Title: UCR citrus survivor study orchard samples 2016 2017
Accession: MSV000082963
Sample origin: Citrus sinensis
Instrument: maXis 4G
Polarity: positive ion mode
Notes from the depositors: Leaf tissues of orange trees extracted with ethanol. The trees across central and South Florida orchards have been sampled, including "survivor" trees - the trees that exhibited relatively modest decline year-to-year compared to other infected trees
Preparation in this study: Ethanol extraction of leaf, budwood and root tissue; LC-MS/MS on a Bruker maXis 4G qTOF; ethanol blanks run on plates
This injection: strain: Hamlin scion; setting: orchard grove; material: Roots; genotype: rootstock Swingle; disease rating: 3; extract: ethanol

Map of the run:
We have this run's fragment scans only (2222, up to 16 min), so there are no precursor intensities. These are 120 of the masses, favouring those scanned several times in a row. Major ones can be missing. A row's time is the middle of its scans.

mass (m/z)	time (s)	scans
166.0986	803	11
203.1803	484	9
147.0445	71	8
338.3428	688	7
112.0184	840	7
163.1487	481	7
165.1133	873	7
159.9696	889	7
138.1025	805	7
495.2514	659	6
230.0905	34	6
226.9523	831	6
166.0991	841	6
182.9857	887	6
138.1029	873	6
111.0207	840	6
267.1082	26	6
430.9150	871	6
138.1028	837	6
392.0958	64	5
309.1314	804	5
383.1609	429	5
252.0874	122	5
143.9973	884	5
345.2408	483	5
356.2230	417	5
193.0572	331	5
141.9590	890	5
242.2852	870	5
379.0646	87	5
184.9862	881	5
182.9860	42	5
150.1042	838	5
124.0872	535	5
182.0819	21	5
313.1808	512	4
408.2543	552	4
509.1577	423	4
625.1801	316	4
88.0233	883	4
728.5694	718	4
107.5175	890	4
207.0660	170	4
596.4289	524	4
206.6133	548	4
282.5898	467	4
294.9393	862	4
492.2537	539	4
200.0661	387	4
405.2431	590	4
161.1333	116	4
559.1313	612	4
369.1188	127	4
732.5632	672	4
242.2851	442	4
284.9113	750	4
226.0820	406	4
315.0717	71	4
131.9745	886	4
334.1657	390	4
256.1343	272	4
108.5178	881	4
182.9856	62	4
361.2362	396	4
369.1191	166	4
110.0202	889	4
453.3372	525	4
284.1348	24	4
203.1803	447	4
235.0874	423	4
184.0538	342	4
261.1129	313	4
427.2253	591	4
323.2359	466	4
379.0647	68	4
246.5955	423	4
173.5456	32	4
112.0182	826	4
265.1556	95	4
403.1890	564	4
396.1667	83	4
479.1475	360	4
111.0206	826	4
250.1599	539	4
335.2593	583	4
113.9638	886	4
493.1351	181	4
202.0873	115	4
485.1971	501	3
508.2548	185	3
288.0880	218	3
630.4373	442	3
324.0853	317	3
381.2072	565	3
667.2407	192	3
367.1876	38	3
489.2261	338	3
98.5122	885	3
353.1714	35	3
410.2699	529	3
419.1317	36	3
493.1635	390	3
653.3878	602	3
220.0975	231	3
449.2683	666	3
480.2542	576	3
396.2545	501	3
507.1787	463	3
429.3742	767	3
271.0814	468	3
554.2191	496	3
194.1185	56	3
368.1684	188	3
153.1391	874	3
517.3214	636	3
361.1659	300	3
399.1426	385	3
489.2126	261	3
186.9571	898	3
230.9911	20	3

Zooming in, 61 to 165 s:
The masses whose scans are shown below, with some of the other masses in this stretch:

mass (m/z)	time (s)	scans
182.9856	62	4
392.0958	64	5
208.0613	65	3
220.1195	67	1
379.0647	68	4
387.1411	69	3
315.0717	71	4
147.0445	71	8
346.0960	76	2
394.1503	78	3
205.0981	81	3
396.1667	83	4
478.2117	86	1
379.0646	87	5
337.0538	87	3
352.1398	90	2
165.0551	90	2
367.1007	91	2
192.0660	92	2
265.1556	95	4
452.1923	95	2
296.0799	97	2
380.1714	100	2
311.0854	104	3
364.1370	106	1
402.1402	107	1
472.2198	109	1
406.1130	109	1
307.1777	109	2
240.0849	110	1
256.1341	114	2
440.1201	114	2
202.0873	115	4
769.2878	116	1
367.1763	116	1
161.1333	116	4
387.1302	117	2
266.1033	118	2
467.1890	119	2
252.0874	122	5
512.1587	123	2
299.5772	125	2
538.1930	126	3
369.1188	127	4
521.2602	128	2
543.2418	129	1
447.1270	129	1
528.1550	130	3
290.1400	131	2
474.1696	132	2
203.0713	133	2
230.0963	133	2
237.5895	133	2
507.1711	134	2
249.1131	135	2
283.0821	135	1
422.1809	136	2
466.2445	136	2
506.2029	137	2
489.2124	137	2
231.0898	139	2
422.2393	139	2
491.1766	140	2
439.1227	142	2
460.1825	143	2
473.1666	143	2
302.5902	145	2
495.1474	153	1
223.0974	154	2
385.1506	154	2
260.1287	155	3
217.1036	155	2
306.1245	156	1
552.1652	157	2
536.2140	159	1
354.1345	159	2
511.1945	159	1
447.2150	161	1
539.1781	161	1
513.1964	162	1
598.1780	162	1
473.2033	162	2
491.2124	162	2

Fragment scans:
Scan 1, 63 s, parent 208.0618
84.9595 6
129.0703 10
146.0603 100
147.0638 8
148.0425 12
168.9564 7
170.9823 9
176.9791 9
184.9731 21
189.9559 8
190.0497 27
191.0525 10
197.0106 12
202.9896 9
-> Likely formula C10H9NO4 ([M+H]+, ion C10H10NO4+). A better scan would help confirm this.
Fragment ions:
  190.0497 C10H8NO3+ loss of H2O
  146.0603 C9H8NO+ loss of CH2O3

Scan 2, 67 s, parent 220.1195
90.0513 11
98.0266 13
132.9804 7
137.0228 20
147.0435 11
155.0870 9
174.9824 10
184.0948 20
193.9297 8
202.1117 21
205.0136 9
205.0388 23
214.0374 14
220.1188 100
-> Composition C9H18NO5+; not identified further. A better scan would help confirm this.

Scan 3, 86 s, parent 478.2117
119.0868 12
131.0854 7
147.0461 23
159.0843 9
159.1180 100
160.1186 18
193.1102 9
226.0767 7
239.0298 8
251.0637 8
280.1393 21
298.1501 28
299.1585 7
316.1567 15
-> Precursor loses C6H10O5 to 316.1567, C6H12O6 to 298.1501. Fragments with one fitting formula: 131.0854 C10H11+.

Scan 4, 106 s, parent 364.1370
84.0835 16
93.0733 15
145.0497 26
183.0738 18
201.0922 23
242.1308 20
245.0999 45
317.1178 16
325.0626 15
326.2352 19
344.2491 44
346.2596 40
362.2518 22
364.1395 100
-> Composition C16H23NNaO7+; not identified further. Another ion of the same compound would help confirm this. Some main peaks are unassigned, so the spectrum may be mixed.

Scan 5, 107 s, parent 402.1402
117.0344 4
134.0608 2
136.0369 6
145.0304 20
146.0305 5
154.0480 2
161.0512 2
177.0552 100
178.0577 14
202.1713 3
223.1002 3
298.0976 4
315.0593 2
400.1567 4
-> Ion formula probably C17H24NO10+. Another ion of the same compound would help confirm this.
Fragment ions:
  177.0552 C10H9O3+

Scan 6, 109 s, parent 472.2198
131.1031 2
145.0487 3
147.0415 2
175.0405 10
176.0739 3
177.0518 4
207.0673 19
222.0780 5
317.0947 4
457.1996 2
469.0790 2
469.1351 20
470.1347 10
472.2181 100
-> No confident match or formula.

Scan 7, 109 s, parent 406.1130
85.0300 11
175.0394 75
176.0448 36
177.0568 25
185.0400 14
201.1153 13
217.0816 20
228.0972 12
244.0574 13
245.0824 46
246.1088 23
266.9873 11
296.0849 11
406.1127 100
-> Likely formula C17H21NO9 ([M+Na]+, ion C17H21NNaO9+). Another ion of the same compound would help confirm this.
Fragment ions:
  406.1127 precursor
  246.1088 C12H17NNaO3+
  245.0824 C14H13O4+
  244.0574 C11H11NNaO4+
  217.0816 C11H14NaO3+
  175.0394 C10H7O3+

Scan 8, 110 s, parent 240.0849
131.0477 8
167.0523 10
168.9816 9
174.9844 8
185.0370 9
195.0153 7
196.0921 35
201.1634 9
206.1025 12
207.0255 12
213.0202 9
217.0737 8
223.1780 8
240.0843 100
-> Ion formula probably C9H15NNaO5+. Another ion of the same compound would help confirm this.

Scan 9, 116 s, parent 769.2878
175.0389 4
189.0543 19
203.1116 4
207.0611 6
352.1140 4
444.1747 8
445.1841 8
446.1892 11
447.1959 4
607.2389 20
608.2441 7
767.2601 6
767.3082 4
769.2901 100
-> Precursor loses C6H10O5 to 607.2389, C12H20O10 to 445.1841.

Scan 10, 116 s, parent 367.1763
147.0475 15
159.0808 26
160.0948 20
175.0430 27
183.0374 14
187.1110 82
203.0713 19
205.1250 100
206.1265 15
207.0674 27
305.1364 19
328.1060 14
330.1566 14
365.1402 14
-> Precursor loses C6H10O5 to 205.1250, C6H12O6 to 187.1110.

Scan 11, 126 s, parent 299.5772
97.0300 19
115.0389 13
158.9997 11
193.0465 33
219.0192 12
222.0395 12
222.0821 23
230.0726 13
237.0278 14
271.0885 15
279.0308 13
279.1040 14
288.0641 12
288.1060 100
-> No confident match or formula.

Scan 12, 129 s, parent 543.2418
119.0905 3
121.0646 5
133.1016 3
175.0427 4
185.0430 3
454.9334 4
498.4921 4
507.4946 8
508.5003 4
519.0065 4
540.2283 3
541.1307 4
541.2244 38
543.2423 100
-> Ion formula probably C24H40NaO12+. Another ion of the same compound would help confirm this.

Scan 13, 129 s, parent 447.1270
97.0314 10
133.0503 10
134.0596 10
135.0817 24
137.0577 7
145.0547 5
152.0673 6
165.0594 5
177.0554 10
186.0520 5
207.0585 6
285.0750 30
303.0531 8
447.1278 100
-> Ion formula probably C20H24NaO10+. Another ion of the same compound would help confirm this.

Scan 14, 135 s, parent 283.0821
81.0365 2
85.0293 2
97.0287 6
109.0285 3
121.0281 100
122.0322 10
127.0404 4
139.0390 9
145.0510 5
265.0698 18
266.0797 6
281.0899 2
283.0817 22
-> Composition C13H15O7+; not identified further.
Fragment ions:
  283.0817 precursor
  265.0698 C13H13O6+ loss of H2O
  139.0390 C7H7O3+
  121.0281 C7H5O2+
  97.0287 C5H5O2+

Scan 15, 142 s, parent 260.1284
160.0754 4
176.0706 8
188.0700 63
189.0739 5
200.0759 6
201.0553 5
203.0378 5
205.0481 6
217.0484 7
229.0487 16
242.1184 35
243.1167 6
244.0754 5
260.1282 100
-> Likely formula C15H17NO3 ([M+H]+, ion C15H18NO3+). Class: Quinolines and derivatives.
Fragment ions:
  260.1282 precursor
  242.1184 C15H16NO2+ loss of H2O
  201.0553 C12H9O3+ loss of C3H9N
  188.0700 C11H10NO2+ loss of C4H8O
  176.0706 C10H10NO2+ loss of C5H8O
  160.0754 C10H10NO+
Candidates for C15H17NO3 [M+H]+, with the chance of each:
  14% Platydesmine, COc1c2c(nc3ccccc13)OC(C(C)(C)O)C2
  10% Ribalinine, Cn1c2c(c(=O)c3ccccc31)CC(O)C(C)(C)O2
  9% Cn1c(=O)c2c(c3ccccc31)OC(C(C)(C)O)C2
  8% Cn1c2c(c(=O)c3ccccc31)CC(C(C)(C)O)O2
  3% Cn1c(=O)c2c(c3ccccc31)OC(C)(C)C(O)C2
  56% none of these

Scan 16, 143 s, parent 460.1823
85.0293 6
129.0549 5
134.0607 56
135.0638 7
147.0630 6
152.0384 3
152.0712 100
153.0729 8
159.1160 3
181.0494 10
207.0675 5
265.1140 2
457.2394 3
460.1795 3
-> Likely formula C20H29NO11 ([M+H]+, ion C20H30NO11+).
Fragment ions:
  460.1795 precursor
  181.0494 C9H9O4+
  152.0712 C8H10NO2+
  134.0607 C8H8NO+
  129.0549 C6H9O3+
  85.0293 C4H5O2+

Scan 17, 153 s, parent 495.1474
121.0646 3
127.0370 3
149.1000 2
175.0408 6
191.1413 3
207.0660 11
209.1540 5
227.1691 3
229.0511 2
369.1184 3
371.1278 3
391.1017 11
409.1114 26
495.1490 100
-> Likely formula C21H28O12 ([M+Na]+, ion C21H28NaO12+).
Fragment ions:
  495.1490 precursor
  371.1278 C15H24NaO9+
  369.1184 C17H21O9+
  229.0511 C13H9O4+
  209.1540 C13H21O2+
  207.0660 C11H11O4+
  127.0370 C4H8NaO3+
  121.0646 C8H9O+
Candidates for C21H28O12 [M+Na]+, with the chance of each:
  38% COc1cc(C=CC(=O)OCC2OC(OC(C)(C)C(=O)O)C(O)C(O)C2O)cc(OC)c1O
  62% none of these

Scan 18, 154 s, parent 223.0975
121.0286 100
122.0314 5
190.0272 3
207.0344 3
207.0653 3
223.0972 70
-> Likely formula C12H14O4 ([M+H]+, ion C12H15O4+). Class: Benzene and substituted derivatives. A better scan would help confirm this.
Fragment ions:
  223.0972 precursor
  121.0286 C7H5O2+

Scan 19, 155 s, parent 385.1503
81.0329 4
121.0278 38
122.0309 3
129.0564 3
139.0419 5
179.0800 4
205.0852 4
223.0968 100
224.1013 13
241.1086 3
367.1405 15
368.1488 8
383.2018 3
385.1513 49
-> Composition C18H25O9+; not identified further.
Fragment ions:
  385.1513 precursor
  367.1405 C18H23O8+ loss of H2O
  223.0968 C12H15O4+
  205.0852 C12H13O3+
  121.0278 C7H5O2+
  81.0329 C5H5O+

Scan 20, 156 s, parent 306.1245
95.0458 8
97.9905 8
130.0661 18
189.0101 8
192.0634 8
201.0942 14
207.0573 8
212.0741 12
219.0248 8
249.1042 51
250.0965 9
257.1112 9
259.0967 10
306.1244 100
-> Ion formula probably C18H16N3O2+. A better scan would help confirm this.

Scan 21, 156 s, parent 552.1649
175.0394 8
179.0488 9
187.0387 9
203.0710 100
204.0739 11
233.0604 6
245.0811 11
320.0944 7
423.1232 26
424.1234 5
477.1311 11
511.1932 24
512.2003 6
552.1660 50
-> Likely formula C24H29N3O10S ([M+H]+, ion C24H30N3O10S+).
Fragment ions:
  552.1660 precursor
  477.1311 C22H25N2O8S+ loss of C2H5NO2
  423.1232 C19H23N2O7S+
  203.0710 C12H11O3+
  175.0394 C10H7O3+
Candidates for C24H29N3O10S [M+H]+, with the chance of each:
  16% CC1(C)Oc2ccc3ccc(=O)oc3c2C(SCC(NC(=O)CCC(N)C(=O)O)C(=O)NCC(=O)O)C1O (in silico)
  84% none of these

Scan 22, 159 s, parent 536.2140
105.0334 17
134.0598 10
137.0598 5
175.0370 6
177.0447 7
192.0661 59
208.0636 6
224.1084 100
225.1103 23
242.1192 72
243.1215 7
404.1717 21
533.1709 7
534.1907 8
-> Ion formula probably C26H34NO11+.
Fragment ions:
  404.1717 C21H26NO7+
  242.1192 C15H16NO2+
  224.1084 C15H14NO+
  192.0661 C10H10NO3+
  137.0598 C8H9O2+
  134.0598 C8H8NO+
  105.0334 C7H5O+

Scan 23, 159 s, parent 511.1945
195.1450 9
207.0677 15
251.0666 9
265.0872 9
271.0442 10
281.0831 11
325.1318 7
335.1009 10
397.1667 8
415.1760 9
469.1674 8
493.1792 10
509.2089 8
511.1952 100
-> Ion formula probably C26H32NaO9+. A better scan would help confirm this.

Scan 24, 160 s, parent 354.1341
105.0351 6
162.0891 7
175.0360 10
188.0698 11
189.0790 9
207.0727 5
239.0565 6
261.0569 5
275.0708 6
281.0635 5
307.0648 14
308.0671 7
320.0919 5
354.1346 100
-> Ion formula probably C20H20NO5+.

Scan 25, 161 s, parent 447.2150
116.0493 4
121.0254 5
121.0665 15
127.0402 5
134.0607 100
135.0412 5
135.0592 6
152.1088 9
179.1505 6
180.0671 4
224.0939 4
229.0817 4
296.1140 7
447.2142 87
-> Likely formula C23H30N2O7 ([M+H]+, ion C23H31N2O7+). Class: Benzene and substituted derivatives.
Fragment ions:
  447.2142 precursor
  296.1140 C14H18NO6+
  135.0412 C3H7N2O4+
  134.0607 C8H8NO+
  127.0402 C6H7O3+
  121.0254 C2H5N2O4+
Candidates for C23H30N2O7 [M+H]+, with the chance of each:
  18% CNCCc1ccc(OC2OC(COC(=O)c3ccccc3NC)C(O)C(O)C2O)cc1 (in silico)
  82% none of these

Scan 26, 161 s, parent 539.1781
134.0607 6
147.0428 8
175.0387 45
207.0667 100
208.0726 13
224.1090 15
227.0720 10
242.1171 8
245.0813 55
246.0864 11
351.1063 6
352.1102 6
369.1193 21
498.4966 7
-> Ion formula probably C25H31O13+.
Fragment ions:
  369.1193 C17H21O9+
  351.1063 C17H19O8+
  245.0813 C14H13O4+
  207.0667 C11H11O4+
  175.0387 C10H7O3+
  147.0428 C9H7O2+
Candidates for C25H30O13 [M+H]+, with the chance of each:
  20% COc1cc(C=CC(=O)OCC2OC(OC(O)C(O)c3ccc(O)cc3)C(O)C(O)C2O)cc(OC)c1O
  80% none of these

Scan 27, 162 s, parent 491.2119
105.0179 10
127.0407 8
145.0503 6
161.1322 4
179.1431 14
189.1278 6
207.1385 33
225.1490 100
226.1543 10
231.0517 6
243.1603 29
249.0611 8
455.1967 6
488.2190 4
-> Likely formula C22H34O12 ([M+H]+, ion C22H35O12+).
Fragment ions:
  249.0611 C9H13O8+
  243.1603 C13H23O4+
  231.0517 C9H11O7+
  225.1490 C13H21O3+
  207.1385 C13H19O2+
  189.1278 C13H17O+
  179.1431 C12H19O+
  161.1322 C12H17+
  145.0503 C6H9O4+
  105.0179 C3H5O4+

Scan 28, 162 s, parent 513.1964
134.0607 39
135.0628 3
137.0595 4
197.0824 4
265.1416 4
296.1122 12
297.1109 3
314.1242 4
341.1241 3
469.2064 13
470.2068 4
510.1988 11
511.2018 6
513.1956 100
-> Appears at about the same time as scan 27, and together they fit one molecule, C22H34O12, as [M+H]+ there and [M+Na]+ here. So this ion is probably C22H34NaO12+.

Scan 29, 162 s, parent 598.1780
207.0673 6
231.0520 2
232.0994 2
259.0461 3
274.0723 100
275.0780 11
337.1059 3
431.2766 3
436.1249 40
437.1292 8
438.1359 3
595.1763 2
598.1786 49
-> Likely formula C26H31NO15 ([M+H]+, ion C26H32NO15+). Class: Quinolines and derivatives.
Fragment ions:
  598.1786 precursor
  436.1249 C20H22NO10+
  274.0723 C14H12NO5+

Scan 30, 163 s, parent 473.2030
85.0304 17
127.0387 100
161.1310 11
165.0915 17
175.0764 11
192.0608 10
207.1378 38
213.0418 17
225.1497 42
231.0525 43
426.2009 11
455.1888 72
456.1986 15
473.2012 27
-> Comes out with scan 27, and the two masses fit one molecule, C22H34O12, as [M+H]+ there and [M+H-H2O]+ here. So this ion is probably C22H33O11+.
Fragment ions:
  473.2012 precursor
  455.1888 C22H31O10+ loss of H2O
  225.1497 C13H21O3+
  207.1378 C13H19O2+
  175.0764 C11H11O2+
  165.0915 C10H13O2+
  161.1310 C12H17+
  127.0387 C6H7O3+

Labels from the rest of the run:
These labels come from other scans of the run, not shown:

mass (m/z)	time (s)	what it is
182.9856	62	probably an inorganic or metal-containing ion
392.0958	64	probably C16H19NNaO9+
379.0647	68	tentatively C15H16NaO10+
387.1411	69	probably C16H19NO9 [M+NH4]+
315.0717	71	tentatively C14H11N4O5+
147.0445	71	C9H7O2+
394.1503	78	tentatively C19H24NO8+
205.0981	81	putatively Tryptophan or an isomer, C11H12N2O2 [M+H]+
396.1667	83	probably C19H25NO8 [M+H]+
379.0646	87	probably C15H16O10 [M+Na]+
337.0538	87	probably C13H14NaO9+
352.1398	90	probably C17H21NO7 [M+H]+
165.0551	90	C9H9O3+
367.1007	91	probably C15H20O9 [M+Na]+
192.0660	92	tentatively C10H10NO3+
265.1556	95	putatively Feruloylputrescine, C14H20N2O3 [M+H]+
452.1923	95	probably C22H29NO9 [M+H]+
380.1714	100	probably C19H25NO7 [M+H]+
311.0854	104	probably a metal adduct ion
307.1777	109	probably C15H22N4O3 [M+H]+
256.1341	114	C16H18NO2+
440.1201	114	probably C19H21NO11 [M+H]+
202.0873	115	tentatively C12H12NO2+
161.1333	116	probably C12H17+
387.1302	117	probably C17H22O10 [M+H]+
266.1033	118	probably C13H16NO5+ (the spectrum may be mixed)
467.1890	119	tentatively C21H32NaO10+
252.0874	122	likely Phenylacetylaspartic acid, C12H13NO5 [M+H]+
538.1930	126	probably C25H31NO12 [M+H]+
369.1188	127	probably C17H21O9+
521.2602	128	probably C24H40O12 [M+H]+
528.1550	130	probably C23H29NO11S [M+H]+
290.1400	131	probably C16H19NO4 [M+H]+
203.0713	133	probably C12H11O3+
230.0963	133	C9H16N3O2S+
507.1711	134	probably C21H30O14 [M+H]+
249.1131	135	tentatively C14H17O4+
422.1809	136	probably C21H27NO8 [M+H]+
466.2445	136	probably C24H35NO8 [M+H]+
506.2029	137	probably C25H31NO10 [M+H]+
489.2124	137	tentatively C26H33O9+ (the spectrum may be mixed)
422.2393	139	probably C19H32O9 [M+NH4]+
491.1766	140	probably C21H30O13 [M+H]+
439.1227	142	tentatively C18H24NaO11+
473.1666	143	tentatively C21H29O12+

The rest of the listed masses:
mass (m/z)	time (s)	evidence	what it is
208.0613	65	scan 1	probably C10H9NO4 [M+H]+
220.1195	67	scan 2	probably C9H18NO5+
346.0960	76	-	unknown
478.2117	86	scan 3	unknown
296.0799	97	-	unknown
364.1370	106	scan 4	probably C16H23NNaO7+ (the spectrum may be mixed)
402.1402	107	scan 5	tentatively C17H24NO10+
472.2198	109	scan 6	unknown
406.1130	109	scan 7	probably C17H21NO9 [M+Na]+
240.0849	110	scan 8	tentatively C9H15NNaO5+
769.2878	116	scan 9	unknown
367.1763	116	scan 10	unknown
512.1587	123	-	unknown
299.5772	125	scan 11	unknown
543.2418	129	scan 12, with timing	probably [M+Na]+ of the molecule that gives 521.2602 (C24H40O12)
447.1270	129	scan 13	tentatively C20H24NaO10+
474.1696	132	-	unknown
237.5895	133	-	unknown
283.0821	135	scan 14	C13H15O7+
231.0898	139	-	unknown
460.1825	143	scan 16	probably C20H29NO11 [M+H]+
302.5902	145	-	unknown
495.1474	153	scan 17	probably C21H28O12 [M+Na]+
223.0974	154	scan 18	probably C12H14O4 [M+H]+
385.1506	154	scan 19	C18H25O9+
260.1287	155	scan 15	probably C15H17NO3 [M+H]+
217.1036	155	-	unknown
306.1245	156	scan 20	tentatively C18H16N3O2+
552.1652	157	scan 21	probably C24H29N3O10S [M+H]+
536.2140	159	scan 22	tentatively C26H34NO11+
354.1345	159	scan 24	tentatively C20H20NO5+
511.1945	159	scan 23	tentatively C26H32NaO9+
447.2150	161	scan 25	probably C23H30N2O7 [M+H]+
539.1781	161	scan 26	tentatively C25H31O13+
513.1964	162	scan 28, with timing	probably [M+Na]+ of the molecule that gives 491.2124 (C22H34O12)
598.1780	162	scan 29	probably C26H31NO15 [M+H]+
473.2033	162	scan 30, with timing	probably [M+H-H2O]+ of the molecule that gives 491.2124 (C22H34O12)
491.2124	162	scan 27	probably C22H34O12 [M+H]+

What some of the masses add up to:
- At 128 s, 2 masses probably come from one molecule, C24H40O12: 521.2602 [M+H]+ and 543.2418 [M+Na]+.
- At 162 s, 3 masses probably come from one molecule, C22H34O12: 491.2124 [M+H]+, 513.1964 [M+Na]+ and 473.2033 [M+H-H2O]+.